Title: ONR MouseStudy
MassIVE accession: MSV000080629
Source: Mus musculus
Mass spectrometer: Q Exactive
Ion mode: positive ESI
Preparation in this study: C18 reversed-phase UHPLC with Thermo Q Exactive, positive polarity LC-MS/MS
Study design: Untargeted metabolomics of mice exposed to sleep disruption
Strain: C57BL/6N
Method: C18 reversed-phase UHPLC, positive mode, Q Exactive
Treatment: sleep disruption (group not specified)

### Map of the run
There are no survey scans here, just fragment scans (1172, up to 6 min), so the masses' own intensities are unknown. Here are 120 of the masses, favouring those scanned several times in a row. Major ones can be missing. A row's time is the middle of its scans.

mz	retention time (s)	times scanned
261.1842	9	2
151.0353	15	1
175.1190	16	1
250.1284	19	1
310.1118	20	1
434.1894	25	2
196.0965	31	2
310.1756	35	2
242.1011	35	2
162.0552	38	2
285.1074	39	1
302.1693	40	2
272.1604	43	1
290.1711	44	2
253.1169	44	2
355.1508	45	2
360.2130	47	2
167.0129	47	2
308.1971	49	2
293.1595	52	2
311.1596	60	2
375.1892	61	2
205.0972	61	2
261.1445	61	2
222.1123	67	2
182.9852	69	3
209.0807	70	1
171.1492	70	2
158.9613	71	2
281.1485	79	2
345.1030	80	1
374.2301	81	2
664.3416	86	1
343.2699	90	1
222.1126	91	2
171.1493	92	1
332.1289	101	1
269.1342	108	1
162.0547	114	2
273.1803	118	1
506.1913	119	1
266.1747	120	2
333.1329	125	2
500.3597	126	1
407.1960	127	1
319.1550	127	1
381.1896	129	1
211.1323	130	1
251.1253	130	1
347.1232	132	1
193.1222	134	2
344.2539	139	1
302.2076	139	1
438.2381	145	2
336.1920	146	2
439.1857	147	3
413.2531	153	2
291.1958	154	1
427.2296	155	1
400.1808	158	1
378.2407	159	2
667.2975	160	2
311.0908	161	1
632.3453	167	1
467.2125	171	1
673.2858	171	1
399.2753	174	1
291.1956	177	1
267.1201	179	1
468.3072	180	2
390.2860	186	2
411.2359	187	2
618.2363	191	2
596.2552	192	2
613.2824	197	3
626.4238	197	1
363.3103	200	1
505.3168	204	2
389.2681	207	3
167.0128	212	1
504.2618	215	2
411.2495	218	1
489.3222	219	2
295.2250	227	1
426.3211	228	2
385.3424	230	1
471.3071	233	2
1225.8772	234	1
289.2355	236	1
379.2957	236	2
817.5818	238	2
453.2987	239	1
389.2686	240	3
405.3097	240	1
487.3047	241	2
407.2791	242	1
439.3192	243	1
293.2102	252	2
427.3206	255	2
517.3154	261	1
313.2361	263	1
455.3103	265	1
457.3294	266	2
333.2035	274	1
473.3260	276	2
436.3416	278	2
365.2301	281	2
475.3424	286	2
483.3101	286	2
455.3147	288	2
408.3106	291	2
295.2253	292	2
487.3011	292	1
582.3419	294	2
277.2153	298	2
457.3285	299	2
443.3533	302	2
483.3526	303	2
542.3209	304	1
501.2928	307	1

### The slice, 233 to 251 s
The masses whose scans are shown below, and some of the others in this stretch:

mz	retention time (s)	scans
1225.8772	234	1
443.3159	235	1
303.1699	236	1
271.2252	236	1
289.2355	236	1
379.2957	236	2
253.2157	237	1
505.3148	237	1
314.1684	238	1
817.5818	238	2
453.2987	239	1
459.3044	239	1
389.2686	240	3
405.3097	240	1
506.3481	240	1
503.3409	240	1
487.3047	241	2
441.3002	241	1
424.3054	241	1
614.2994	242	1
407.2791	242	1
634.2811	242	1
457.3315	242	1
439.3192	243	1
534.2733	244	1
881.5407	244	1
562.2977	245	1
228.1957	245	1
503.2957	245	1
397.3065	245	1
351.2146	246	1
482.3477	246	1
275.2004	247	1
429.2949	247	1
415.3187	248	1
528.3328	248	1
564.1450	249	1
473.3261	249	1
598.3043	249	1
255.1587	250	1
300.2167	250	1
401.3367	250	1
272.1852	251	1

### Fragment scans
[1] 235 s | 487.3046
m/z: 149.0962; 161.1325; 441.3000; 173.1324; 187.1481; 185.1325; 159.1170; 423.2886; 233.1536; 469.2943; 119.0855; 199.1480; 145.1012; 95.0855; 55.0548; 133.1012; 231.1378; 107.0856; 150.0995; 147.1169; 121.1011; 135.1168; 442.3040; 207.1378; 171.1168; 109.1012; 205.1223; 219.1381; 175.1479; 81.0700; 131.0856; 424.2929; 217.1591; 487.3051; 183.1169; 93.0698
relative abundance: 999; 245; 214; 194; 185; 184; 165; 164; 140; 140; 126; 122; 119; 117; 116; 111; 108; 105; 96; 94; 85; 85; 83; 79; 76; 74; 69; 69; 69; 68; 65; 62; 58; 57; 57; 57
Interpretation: Composition C29H43O6+; not identified further.
Peaks:
  55.0548 C4H7+
  81.0700 C6H9+
  93.0698 C7H9+
  95.0855 C7H11+
  107.0856 C8H11+
  109.1012 C8H13+
  119.0855 C9H11+
  121.1011 C9H13+
  131.0856 C10H11+
  133.1012 C10H13+
  135.1168 C10H15+
  145.1012 C11H13+
  147.1169 C11H15+
  149.0962 C10H13O+
  159.1170 C12H15+
  161.1325 C12H17+
  171.1168 C13H15+
  173.1324 C13H17+
  175.1479 C13H19+
  183.1169 C14H15+
  185.1325 C14H17+
  187.1481 C14H19+
  199.1480 C15H19+
  205.1223 C13H17O2+
  207.1378 C13H19O2+
  217.1591 C15H21O+
  219.1381 C14H19O2+
  231.1378 C15H19O2+
  233.1536 C15H21O2+
  423.2886 C28H39O3+
  441.3000 C28H41O4+
  469.2943 C29H41O5+
  487.3051 C29H43O6+ precursor

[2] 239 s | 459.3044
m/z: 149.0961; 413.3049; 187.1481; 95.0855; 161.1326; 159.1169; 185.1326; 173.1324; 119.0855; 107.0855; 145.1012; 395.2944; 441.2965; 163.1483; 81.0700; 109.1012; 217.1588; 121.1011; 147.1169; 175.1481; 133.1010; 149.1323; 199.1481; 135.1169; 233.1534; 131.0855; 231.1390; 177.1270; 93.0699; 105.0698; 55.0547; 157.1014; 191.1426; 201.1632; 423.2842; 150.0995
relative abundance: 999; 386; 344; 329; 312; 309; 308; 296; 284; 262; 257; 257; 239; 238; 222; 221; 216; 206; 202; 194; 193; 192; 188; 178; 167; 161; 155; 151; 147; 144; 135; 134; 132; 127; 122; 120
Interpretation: Losses from the precursor: 2 H2O to 423.2842. By mass alone: 173.1324 C13H17+, 163.1483 C12H19+, 161.1326 C12H17+, 159.1169 C12H15+, 157.1014 C12H13+, 149.1323 C11H17+, 147.1169 C11H15+, 145.1012 C11H13+, 135.1169 C10H15+, 133.1010 C10H13+, 131.0855 C10H11+, 121.1011 C9H13+, 119.0855 C9H11+, 109.1012 C8H13+, 107.0855 C8H11+, 105.0698 C8H9+, 95.0855 C7H11+, 93.0699 C7H9+, 81.0700 C6H9+, 55.0547 C4H7+.

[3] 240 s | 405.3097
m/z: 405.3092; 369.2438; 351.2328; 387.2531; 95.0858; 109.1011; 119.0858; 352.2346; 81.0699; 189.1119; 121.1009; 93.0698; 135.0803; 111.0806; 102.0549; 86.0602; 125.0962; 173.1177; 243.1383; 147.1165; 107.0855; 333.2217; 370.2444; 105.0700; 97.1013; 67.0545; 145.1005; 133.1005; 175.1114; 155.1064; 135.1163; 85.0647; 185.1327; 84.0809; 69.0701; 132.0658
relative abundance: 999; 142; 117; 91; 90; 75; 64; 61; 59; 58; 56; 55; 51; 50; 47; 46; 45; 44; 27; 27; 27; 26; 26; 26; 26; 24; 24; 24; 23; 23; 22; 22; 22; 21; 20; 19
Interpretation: Ion C22H42N2NaO3+, likely [M+Na]+ of C22H42N2O3; structure open. This ion alone may not settle the call.
Peaks:
  67.0545 C5H7+
  69.0701 C5H9+
  81.0699 C6H9+
  84.0809 C5H10N+
  85.0647 C5H9O+
  86.0602 C4H8NO+
  93.0698 C7H9+
  95.0858 C7H11+
  97.1013 C7H13+
  102.0549 C4H8NO2+
  105.0700 C8H9+
  107.0855 C8H11+
  109.1011 C8H13+
  111.0806 C7H11O+
  119.0858 C9H11+
  121.1009 C9H13+
  125.0962 C8H13O+
  132.0658 C5H10NO3+
  133.1005 C10H13+
  135.0803 C9H11O+
  135.1163 C10H15+
  145.1005 C11H13+
  147.1165 C11H15+
  155.1064 C9H15O2+
  173.1177 C9H17O3+
  175.1114 C12H15O+
  185.1327 C14H17+
  405.3092 C22H42N2NaO3+ precursor

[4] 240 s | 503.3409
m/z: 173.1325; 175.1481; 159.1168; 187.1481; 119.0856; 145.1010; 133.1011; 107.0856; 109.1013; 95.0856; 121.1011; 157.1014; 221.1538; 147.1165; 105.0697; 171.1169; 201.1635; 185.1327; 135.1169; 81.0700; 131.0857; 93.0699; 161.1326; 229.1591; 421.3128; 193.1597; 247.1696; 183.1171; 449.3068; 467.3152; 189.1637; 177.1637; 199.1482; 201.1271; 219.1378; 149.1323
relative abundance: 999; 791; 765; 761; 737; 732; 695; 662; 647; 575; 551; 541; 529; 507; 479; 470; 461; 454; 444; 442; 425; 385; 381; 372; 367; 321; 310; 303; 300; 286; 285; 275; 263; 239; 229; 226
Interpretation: [M+H]+ of C30H46O6; a weak lead is ilexgeninA, CC1CCC2(C(=O)O)CCC3(C)C(=CCC4C5(C)CCC(O)C(C)(C(=O)O)C5CCC43C)C2C1(C)O or something close to it. Class: Prenol lipids.
Peaks:
  81.0700 C6H9+
  93.0699 C7H9+
  95.0856 C7H11+
  105.0697 C8H9+
  107.0856 C8H11+
  109.1013 C8H13+
  119.0856 C9H11+
  121.1011 C9H13+
  131.0857 C10H11+
  133.1011 C10H13+
  135.1169 C10H15+
  145.1010 C11H13+
  147.1165 C11H15+
  149.1323 C11H17+
  157.1014 C12H13+
  159.1168 C12H15+
  161.1326 C12H17+
  171.1169 C13H15+
  173.1325 C13H17+
  175.1481 C13H19+
  177.1637 C13H21+
  183.1171 C14H15+
  185.1327 C14H17+
  187.1481 C14H19+
  189.1637 C14H21+
  193.1597 C13H21O+
  199.1482 C15H19+
  201.1271 C14H17O+
  201.1635 C15H21+
  219.1378 C14H19O2+
  221.1538 C14H21O2+
  229.1591 C16H21O+
  247.1696 C16H23O2+
  421.3128 C29H41O2+
  449.3068 C30H41O3+
  467.3152 C30H43O4+

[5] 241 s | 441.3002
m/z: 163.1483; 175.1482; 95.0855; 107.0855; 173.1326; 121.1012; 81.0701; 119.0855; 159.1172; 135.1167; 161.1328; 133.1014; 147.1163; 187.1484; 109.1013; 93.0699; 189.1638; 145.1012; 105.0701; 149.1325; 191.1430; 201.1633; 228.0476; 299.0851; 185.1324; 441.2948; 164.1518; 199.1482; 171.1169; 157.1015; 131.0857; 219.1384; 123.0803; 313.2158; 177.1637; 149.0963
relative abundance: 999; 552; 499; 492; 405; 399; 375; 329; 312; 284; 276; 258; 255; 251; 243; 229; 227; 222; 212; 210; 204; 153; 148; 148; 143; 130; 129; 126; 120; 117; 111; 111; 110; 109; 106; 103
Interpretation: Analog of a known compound (COC(=O)C1(C)CCC2(C)CCC3(C)C(=C2C1)CC(=O)C1C2(C)CCC(=O)C(C)(C)C2CCC13C); mass difference -42.0470, -C3H6. Formula C28H40O4, [M+H]+. The link is tentative.
Peaks:
  81.0701 C6H9+
  93.0699 C7H9+
  95.0855 C7H11+
  105.0701 C8H9+
  107.0855 C8H11+
  109.1013 C8H13+
  119.0855 C9H11+
  121.1012 C9H13+
  123.0803 C8H11O+
  131.0857 C10H11+
  133.1014 C10H13+
  135.1167 C10H15+
  145.1012 C11H13+
  147.1163 C11H15+
  149.0963 C10H13O+
  149.1325 C11H17+
  157.1015 C12H13+
  159.1172 C12H15+
  161.1328 C12H17+
  163.1483 C12H19+
  171.1169 C13H15+
  173.1326 C13H17+
  175.1482 C13H19+
  187.1484 C14H19+
  189.1638 C14H21+
  199.1482 C15H19+
  441.2948 C28H41O4+ precursor

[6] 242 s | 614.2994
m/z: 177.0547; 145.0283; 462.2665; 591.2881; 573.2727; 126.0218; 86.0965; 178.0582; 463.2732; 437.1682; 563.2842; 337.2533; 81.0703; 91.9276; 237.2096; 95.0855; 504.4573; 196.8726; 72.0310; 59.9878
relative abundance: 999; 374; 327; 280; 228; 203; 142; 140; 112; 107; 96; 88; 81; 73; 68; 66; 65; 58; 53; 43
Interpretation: By mass alone: 95.0855 C7H11+, 86.0965 C5H12N+, 81.0703 C6H9+.

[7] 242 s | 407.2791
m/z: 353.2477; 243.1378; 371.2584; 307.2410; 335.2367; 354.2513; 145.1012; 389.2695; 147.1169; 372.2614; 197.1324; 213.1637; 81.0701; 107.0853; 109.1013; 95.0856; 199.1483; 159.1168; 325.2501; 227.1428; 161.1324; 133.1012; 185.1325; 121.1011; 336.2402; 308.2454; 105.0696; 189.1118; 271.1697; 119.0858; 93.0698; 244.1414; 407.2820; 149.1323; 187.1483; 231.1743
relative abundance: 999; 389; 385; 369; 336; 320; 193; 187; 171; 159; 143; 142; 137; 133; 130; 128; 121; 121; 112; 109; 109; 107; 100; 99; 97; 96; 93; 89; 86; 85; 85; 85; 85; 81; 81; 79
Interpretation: [M+H]+ of 3-alpha-7-beta-12-keto (C24H38O5); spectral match. CC(CCC(=O)O)C1CCC2C3C(O)CC4CC(O)CCC4(C)C3CC(=O)C12C. (Lipids and lipid-like molecules > Steroids and steroid derivatives).
Peaks:
  81.0701 C6H9+
  93.0698 C7H9+
  95.0856 C7H11+
  105.0696 C8H9+
  107.0853 C8H11+
  109.1013 C8H13+
  119.0858 C9H11+
  121.1011 C9H13+
  133.1012 C10H13+
  145.1012 C11H13+
  147.1169 C11H15+
  149.1323 C11H17+
  159.1168 C12H15+
  161.1324 C12H17+
  185.1325 C14H17+
  187.1483 C14H19+
  197.1324 C15H17+
  199.1483 C15H19+
  213.1637 C16H21+
  231.1743 C16H23O+
  307.2410 C23H31+
  335.2367 C24H31O+
  353.2477 C24H33O2+
  371.2584 C24H35O3+
  389.2695 C24H37O4+
  407.2820 C24H39O5+ precursor

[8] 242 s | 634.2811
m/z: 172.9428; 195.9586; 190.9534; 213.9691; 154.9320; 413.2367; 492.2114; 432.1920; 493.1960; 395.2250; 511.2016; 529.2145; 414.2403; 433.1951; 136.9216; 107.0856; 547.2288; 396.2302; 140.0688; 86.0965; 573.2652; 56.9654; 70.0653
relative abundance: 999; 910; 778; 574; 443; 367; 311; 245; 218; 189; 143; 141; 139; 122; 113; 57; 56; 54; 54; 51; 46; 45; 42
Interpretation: By mass alone: 107.0856 C8H11+, 86.0965 C5H12N+.

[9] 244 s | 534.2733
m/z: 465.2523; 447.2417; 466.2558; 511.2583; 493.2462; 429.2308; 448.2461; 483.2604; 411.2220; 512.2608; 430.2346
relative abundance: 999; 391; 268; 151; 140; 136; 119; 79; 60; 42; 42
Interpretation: Formula candidates: C25H44NO9S+ 0.26.

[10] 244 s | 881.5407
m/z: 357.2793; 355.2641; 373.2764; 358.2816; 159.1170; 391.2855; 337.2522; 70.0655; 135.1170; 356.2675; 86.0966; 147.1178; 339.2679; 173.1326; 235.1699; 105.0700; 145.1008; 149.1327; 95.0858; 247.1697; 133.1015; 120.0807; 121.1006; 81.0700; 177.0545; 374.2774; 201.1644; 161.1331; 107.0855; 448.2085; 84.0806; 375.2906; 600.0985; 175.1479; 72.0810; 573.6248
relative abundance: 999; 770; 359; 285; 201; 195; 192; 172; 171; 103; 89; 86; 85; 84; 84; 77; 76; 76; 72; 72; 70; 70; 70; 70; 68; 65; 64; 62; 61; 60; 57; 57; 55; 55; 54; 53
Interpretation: By mass alone: 173.1326 C13H17+, 161.1331 C12H17+, 159.1170 C12H15+, 149.1327 C11H17+, 147.1178 C11H15+, 145.1008 C11H13+, 135.1170 C10H15+, 133.1015 C10H13+, 121.1006 C9H13+, 120.0807 C8H10N+, 107.0855 C8H11+, 105.0700 C8H9+, 95.0858 C7H11+, 86.0966 C5H12N+, 84.0806 C5H10N+, 81.0700 C6H9+, 72.0810 C4H10N+, 70.0655 C4H8N+.

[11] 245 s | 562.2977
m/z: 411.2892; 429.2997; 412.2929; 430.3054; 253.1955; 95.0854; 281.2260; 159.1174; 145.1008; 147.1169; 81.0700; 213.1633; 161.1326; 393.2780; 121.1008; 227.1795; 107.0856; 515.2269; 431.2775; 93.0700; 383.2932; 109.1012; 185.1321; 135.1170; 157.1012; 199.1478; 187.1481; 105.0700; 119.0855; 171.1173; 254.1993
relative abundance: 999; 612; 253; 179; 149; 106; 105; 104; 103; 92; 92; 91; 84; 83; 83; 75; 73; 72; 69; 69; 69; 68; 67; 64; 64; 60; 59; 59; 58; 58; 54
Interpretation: By mass alone: 171.1173 C13H15+, 161.1326 C12H17+, 159.1174 C12H15+, 157.1012 C12H13+, 147.1169 C11H15+, 145.1008 C11H13+, 135.1170 C10H15+, 121.1008 C9H13+, 119.0855 C9H11+, 109.1012 C8H13+, 107.0856 C8H11+, 105.0700 C8H9+, 95.0854 C7H11+, 93.0700 C7H9+, 81.0700 C6H9+. Formula candidates: C30H44NO9+ 0.08.

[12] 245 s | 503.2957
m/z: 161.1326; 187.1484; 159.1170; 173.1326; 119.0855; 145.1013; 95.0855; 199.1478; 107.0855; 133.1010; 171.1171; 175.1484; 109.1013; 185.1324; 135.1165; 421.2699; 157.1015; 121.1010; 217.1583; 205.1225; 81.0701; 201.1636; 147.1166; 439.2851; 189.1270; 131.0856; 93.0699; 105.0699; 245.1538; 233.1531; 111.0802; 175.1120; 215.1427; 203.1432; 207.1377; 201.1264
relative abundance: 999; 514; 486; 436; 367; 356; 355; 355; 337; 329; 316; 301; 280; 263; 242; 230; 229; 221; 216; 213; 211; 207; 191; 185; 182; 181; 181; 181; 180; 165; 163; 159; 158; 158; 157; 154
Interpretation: By mass alone: 173.1326 C13H17+, 171.1171 C13H15+, 161.1326 C12H17+, 159.1170 C12H15+, 157.1015 C12H13+, 147.1166 C11H15+, 145.1013 C11H13+, 135.1165 C10H15+, 133.1010 C10H13+, 131.0856 C10H11+, 121.1010 C9H13+, 119.0855 C9H11+, 109.1013 C8H13+, 107.0855 C8H11+, 105.0699 C8H9+, 95.0855 C7H11+, 93.0699 C7H9+, 81.0701 C6H9+. Formula candidates: C24H43N2O9+ 0.16. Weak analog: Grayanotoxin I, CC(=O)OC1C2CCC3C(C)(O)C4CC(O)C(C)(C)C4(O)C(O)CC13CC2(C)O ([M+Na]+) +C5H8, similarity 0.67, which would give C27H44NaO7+.

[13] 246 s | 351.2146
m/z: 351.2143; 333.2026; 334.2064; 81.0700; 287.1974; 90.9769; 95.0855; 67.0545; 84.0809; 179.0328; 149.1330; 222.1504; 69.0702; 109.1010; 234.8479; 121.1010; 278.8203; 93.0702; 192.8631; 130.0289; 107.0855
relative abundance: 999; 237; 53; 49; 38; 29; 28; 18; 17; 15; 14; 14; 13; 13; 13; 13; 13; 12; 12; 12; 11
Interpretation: Ion formula probably C18H32NaO5+.
Peaks:
  67.0545 C5H7+
  69.0702 C5H9+
  81.0700 C6H9+
  93.0702 C7H9+
  95.0855 C7H11+
  107.0855 C8H11+
  109.1010 C8H13+
  121.1010 C9H13+
  149.1330 C11H17+
  287.1974 C17H28NaO2+
  333.2026 C18H30NaO4+
  351.2143 C18H32NaO5+ precursor
Chance of each structure for C18H32O5 [M+Na]+:
  CCCCCC1CCCCCC(O)CC(O)C(O)C=CC(=O)O1, p=0.10
  none of these, p=0.90

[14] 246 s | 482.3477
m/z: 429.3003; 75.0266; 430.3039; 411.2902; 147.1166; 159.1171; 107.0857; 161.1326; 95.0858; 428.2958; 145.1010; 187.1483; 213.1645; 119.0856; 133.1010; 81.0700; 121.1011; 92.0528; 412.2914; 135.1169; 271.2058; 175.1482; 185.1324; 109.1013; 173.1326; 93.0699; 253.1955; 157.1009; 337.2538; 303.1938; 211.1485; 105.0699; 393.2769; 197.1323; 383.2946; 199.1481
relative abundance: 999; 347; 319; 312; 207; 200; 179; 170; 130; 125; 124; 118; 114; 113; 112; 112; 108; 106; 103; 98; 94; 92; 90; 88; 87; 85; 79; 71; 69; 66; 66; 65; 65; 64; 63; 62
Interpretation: Ion C27H48NO6+, likely [M+NH4]+ of C27H44O6; structure open.
Peaks:
  81.0700 C6H9+
  93.0699 C7H9+
  95.0858 C7H11+
  105.0699 C8H9+
  107.0857 C8H11+
  109.1013 C8H13+
  119.0856 C9H11+
  121.1011 C9H13+
  133.1010 C10H13+
  135.1169 C10H15+
  145.1010 C11H13+
  147.1166 C11H15+
  157.1009 C12H13+
  159.1171 C12H15+
  161.1326 C12H17+
  173.1326 C13H17+
  175.1482 C13H19+
  185.1324 C14H17+
  187.1483 C14H19+
  197.1323 C15H17+
  199.1481 C15H19+
  211.1485 C16H19+
  213.1645 C16H21+
  253.1955 C19H25+
  337.2538 C24H33O+
  383.2946 C26H39O2+
  393.2769 C27H37O2+
  411.2902 C27H39O3+
  429.3003 C27H41O4+

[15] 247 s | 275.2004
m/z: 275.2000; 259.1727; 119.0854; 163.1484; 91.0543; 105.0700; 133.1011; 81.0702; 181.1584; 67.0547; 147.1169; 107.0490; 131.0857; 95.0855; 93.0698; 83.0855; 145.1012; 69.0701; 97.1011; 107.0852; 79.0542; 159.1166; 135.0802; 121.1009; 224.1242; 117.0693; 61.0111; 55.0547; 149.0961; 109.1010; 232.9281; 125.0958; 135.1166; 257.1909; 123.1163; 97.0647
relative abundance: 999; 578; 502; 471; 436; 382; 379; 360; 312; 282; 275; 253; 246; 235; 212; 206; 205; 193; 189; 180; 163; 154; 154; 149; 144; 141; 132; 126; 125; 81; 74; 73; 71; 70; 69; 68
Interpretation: Composition C18H27O2+; not identified further.
Peaks:
  55.0547 C4H7+
  67.0547 C5H7+
  69.0701 C5H9+
  79.0542 C6H7+
  81.0702 C6H9+
  83.0855 C6H11+
  91.0543 C7H7+
  93.0698 C7H9+
  95.0855 C7H11+
  97.0647 C6H9O+
  97.1011 C7H13+
  105.0700 C8H9+
  107.0490 C7H7O+
  107.0852 C8H11+
  109.1010 C8H13+
  117.0693 C9H9+
  119.0854 C9H11+
  121.1009 C9H13+
  123.1163 C9H15+
  125.0958 C8H13O+
  131.0857 C10H11+
  133.1011 C10H13+
  135.0802 C9H11O+
  135.1166 C10H15+
  145.1012 C11H13+
  147.1169 C11H15+
  149.0961 C10H13O+
  159.1166 C12H15+
  163.1484 C12H19+
  181.1584 C12H21O+
  257.1909 C18H25O+
  275.2000 C18H27O2+ precursor

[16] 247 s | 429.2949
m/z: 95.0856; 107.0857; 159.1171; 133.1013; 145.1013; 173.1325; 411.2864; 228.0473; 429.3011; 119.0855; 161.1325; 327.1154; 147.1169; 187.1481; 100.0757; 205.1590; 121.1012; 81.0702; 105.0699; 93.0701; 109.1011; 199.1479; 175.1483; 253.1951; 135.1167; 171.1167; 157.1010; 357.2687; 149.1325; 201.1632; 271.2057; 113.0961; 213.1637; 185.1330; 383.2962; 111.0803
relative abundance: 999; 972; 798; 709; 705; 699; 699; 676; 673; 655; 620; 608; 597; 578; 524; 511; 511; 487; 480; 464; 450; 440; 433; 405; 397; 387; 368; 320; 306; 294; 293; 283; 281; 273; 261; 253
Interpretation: Losses from the precursor: H2O to 411.2864. Formula candidates: C22H41N2O6+ 0.62. The first would be C22H40N2O6 as [M+H]+. If C22H41N2O6+: assigned product ions: 411.2864 C22H39N2O5+, 271.2057 C19H27O+, 253.1951 C19H25+, 213.1637 C16H21+, 205.1590 C14H21O+, 201.1632 C15H21+, 199.1479 C15H19+, 187.1481 C14H19+, 185.1330 C14H17+, 175.1483 C13H19+, 173.1325 C13H17+, 171.1167 C13H15+, 161.1325 C12H17+, 159.1171 C12H15+, 157.1010 C12H13+, 149.1325 C11H17+, 147.1169 C11H15+, 145.1013 C11H13+, 135.1167 C10H15+, 133.1013 C10H13+, 121.1012 C9H13+, 119.0855 C9H11+, 113.0961 C7H13O+, 111.0803 C7H11O+, 109.1011 C8H13+, 107.0857 C8H11+, 105.0699 C8H9+, 100.0757 C5H10NO+, 95.0856 C7H11+, 93.0701 C7H9+, 81.0702 C6H9+.

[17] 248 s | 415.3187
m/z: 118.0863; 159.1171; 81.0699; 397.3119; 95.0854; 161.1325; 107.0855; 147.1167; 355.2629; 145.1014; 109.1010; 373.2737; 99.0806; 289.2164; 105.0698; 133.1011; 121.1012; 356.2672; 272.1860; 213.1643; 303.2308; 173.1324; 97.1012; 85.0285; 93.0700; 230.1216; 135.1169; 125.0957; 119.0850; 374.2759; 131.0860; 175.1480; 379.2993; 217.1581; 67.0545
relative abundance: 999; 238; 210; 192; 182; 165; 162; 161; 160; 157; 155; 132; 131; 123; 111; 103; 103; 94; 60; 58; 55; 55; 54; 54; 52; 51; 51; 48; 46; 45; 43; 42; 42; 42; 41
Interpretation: Composition C27H43O3+; not identified further. Class: Steroids and steroid derivatives.
Peaks:
  67.0545 C5H7+
  81.0699 C6H9+
  85.0285 C4H5O2+
  93.0700 C7H9+
  95.0854 C7H11+
  97.1012 C7H13+
  99.0806 C6H11O+
  105.0698 C8H9+
  107.0855 C8H11+
  109.1010 C8H13+
  119.0850 C9H11+
  121.1012 C9H13+
  125.0957 C8H13O+
  131.0860 C10H11+
  133.1011 C10H13+
  135.1169 C10H15+
  145.1014 C11H13+
  147.1167 C11H15+
  159.1171 C12H15+
  161.1325 C12H17+
  173.1324 C13H17+
  175.1480 C13H19+
  213.1643 C16H21+
  217.1581 C15H21O+
  289.2164 C19H29O2+
  303.2308 C20H31O2+
  355.2629 C24H35O2+
  373.2737 C24H37O3+
  379.2993 C27H39O+
  397.3119 C27H41O2+

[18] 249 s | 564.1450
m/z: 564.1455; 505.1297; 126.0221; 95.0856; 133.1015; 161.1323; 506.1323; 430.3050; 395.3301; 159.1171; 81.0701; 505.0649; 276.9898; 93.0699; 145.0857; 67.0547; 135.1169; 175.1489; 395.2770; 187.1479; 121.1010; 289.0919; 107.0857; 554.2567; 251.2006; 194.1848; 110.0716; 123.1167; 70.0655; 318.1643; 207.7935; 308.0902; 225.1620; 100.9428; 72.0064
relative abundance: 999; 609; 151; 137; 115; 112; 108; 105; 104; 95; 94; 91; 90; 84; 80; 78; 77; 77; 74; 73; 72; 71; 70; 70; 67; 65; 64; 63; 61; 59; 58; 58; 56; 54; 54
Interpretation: By mass alone: 161.1323 C12H17+, 159.1171 C12H15+, 135.1169 C10H15+, 133.1015 C10H13+, 123.1167 C9H15+, 121.1010 C9H13+, 107.0857 C8H11+, 95.0856 C7H11+, 93.0699 C7H9+, 81.0701 C6H9+, 70.0655 C4H8N+, 67.0547 C5H7+.

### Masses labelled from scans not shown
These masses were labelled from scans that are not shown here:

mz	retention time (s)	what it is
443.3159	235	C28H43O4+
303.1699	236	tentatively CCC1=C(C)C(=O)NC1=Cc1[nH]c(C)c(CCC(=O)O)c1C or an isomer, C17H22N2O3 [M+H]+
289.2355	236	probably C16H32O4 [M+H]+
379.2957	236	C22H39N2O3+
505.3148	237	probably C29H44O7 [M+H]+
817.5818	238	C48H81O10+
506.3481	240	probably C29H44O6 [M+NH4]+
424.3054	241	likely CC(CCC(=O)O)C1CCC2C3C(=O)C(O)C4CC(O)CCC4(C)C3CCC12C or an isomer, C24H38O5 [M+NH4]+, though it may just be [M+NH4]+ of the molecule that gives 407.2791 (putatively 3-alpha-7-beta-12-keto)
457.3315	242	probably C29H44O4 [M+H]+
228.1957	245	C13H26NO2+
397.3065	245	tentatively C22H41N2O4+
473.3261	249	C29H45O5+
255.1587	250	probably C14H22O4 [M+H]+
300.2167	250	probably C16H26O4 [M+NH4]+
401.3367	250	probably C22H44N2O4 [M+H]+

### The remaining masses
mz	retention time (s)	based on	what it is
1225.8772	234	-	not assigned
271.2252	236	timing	probably [M+H-H2O]+ of the molecule that gives 289.2355 (C16H32O4)
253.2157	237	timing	probably [M+H-2H2O]+ of the molecule that gives 289.2355 (C16H32O4)
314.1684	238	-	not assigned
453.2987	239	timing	probably [M+H-2H2O]+ of the molecule that gives 506.3481 (C29H44O6)
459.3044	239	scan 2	not assigned
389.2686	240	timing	probably [M+H-H2O]+ of the molecule that gives 407.2791 (putatively 3-alpha-7-beta-12-keto)
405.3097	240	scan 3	probably C22H42N2O3 [M+Na]+
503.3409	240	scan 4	tentatively ilexgeninA or an isomer, C30H46O6 [M+H]+
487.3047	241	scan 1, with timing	probably [M+H-H2O]+ of the molecule that gives 505.3148 (C29H44O7)
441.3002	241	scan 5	probably C28H40O4 [M+H]+
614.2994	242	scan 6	not assigned
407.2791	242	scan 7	putatively 3-alpha-7-beta-12-keto, C24H38O5 [M+H]+
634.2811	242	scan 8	not assigned
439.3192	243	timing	probably [M+H-H2O]+ of the molecule that gives 457.3315 (C29H44O4)
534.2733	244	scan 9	not assigned
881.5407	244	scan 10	not assigned
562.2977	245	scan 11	not assigned
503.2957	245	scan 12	not assigned
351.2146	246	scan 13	tentatively C18H32NaO5+
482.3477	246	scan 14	probably C27H44O6 [M+NH4]+
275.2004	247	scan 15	C18H27O2+
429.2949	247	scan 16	not assigned
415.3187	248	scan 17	C27H43O3+
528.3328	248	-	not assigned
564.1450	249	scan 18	not assigned
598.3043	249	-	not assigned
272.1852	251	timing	probably [M+NH4]+ of the molecule that gives 255.1587 (C14H22O4)

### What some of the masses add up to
- At 236 s, 3 masses probably come from one molecule, C16H32O4: 289.2355 [M+H]+, 271.2252 [M+H-H2O]+ and 253.2157 [M+H-2H2O]+.
- At 237 s, 2 masses probably come from one molecule, C29H44O7: 505.3148 [M+H]+ and 487.3047 [M+H-H2O]+.
- At 240 s, 2 masses probably come from one molecule, C29H44O6: 506.3481 [M+NH4]+ and 453.2987 [M+H-2H2O]+.
- At 242 s, 2 masses probably come from one molecule, putatively 3-alpha-7-beta-12-keto (C24H38O5): 407.2791 [M+H]+ and 389.2686 [M+H-H2O]+.
- At 242 s, 2 masses probably come from one molecule, C29H44O4: 457.3315 [M+H]+ and 439.3192 [M+H-H2O]+.
- At 250 s, 2 masses probably come from one molecule, C14H22O4: 255.1587 [M+H]+ and 272.1852 [M+NH4]+.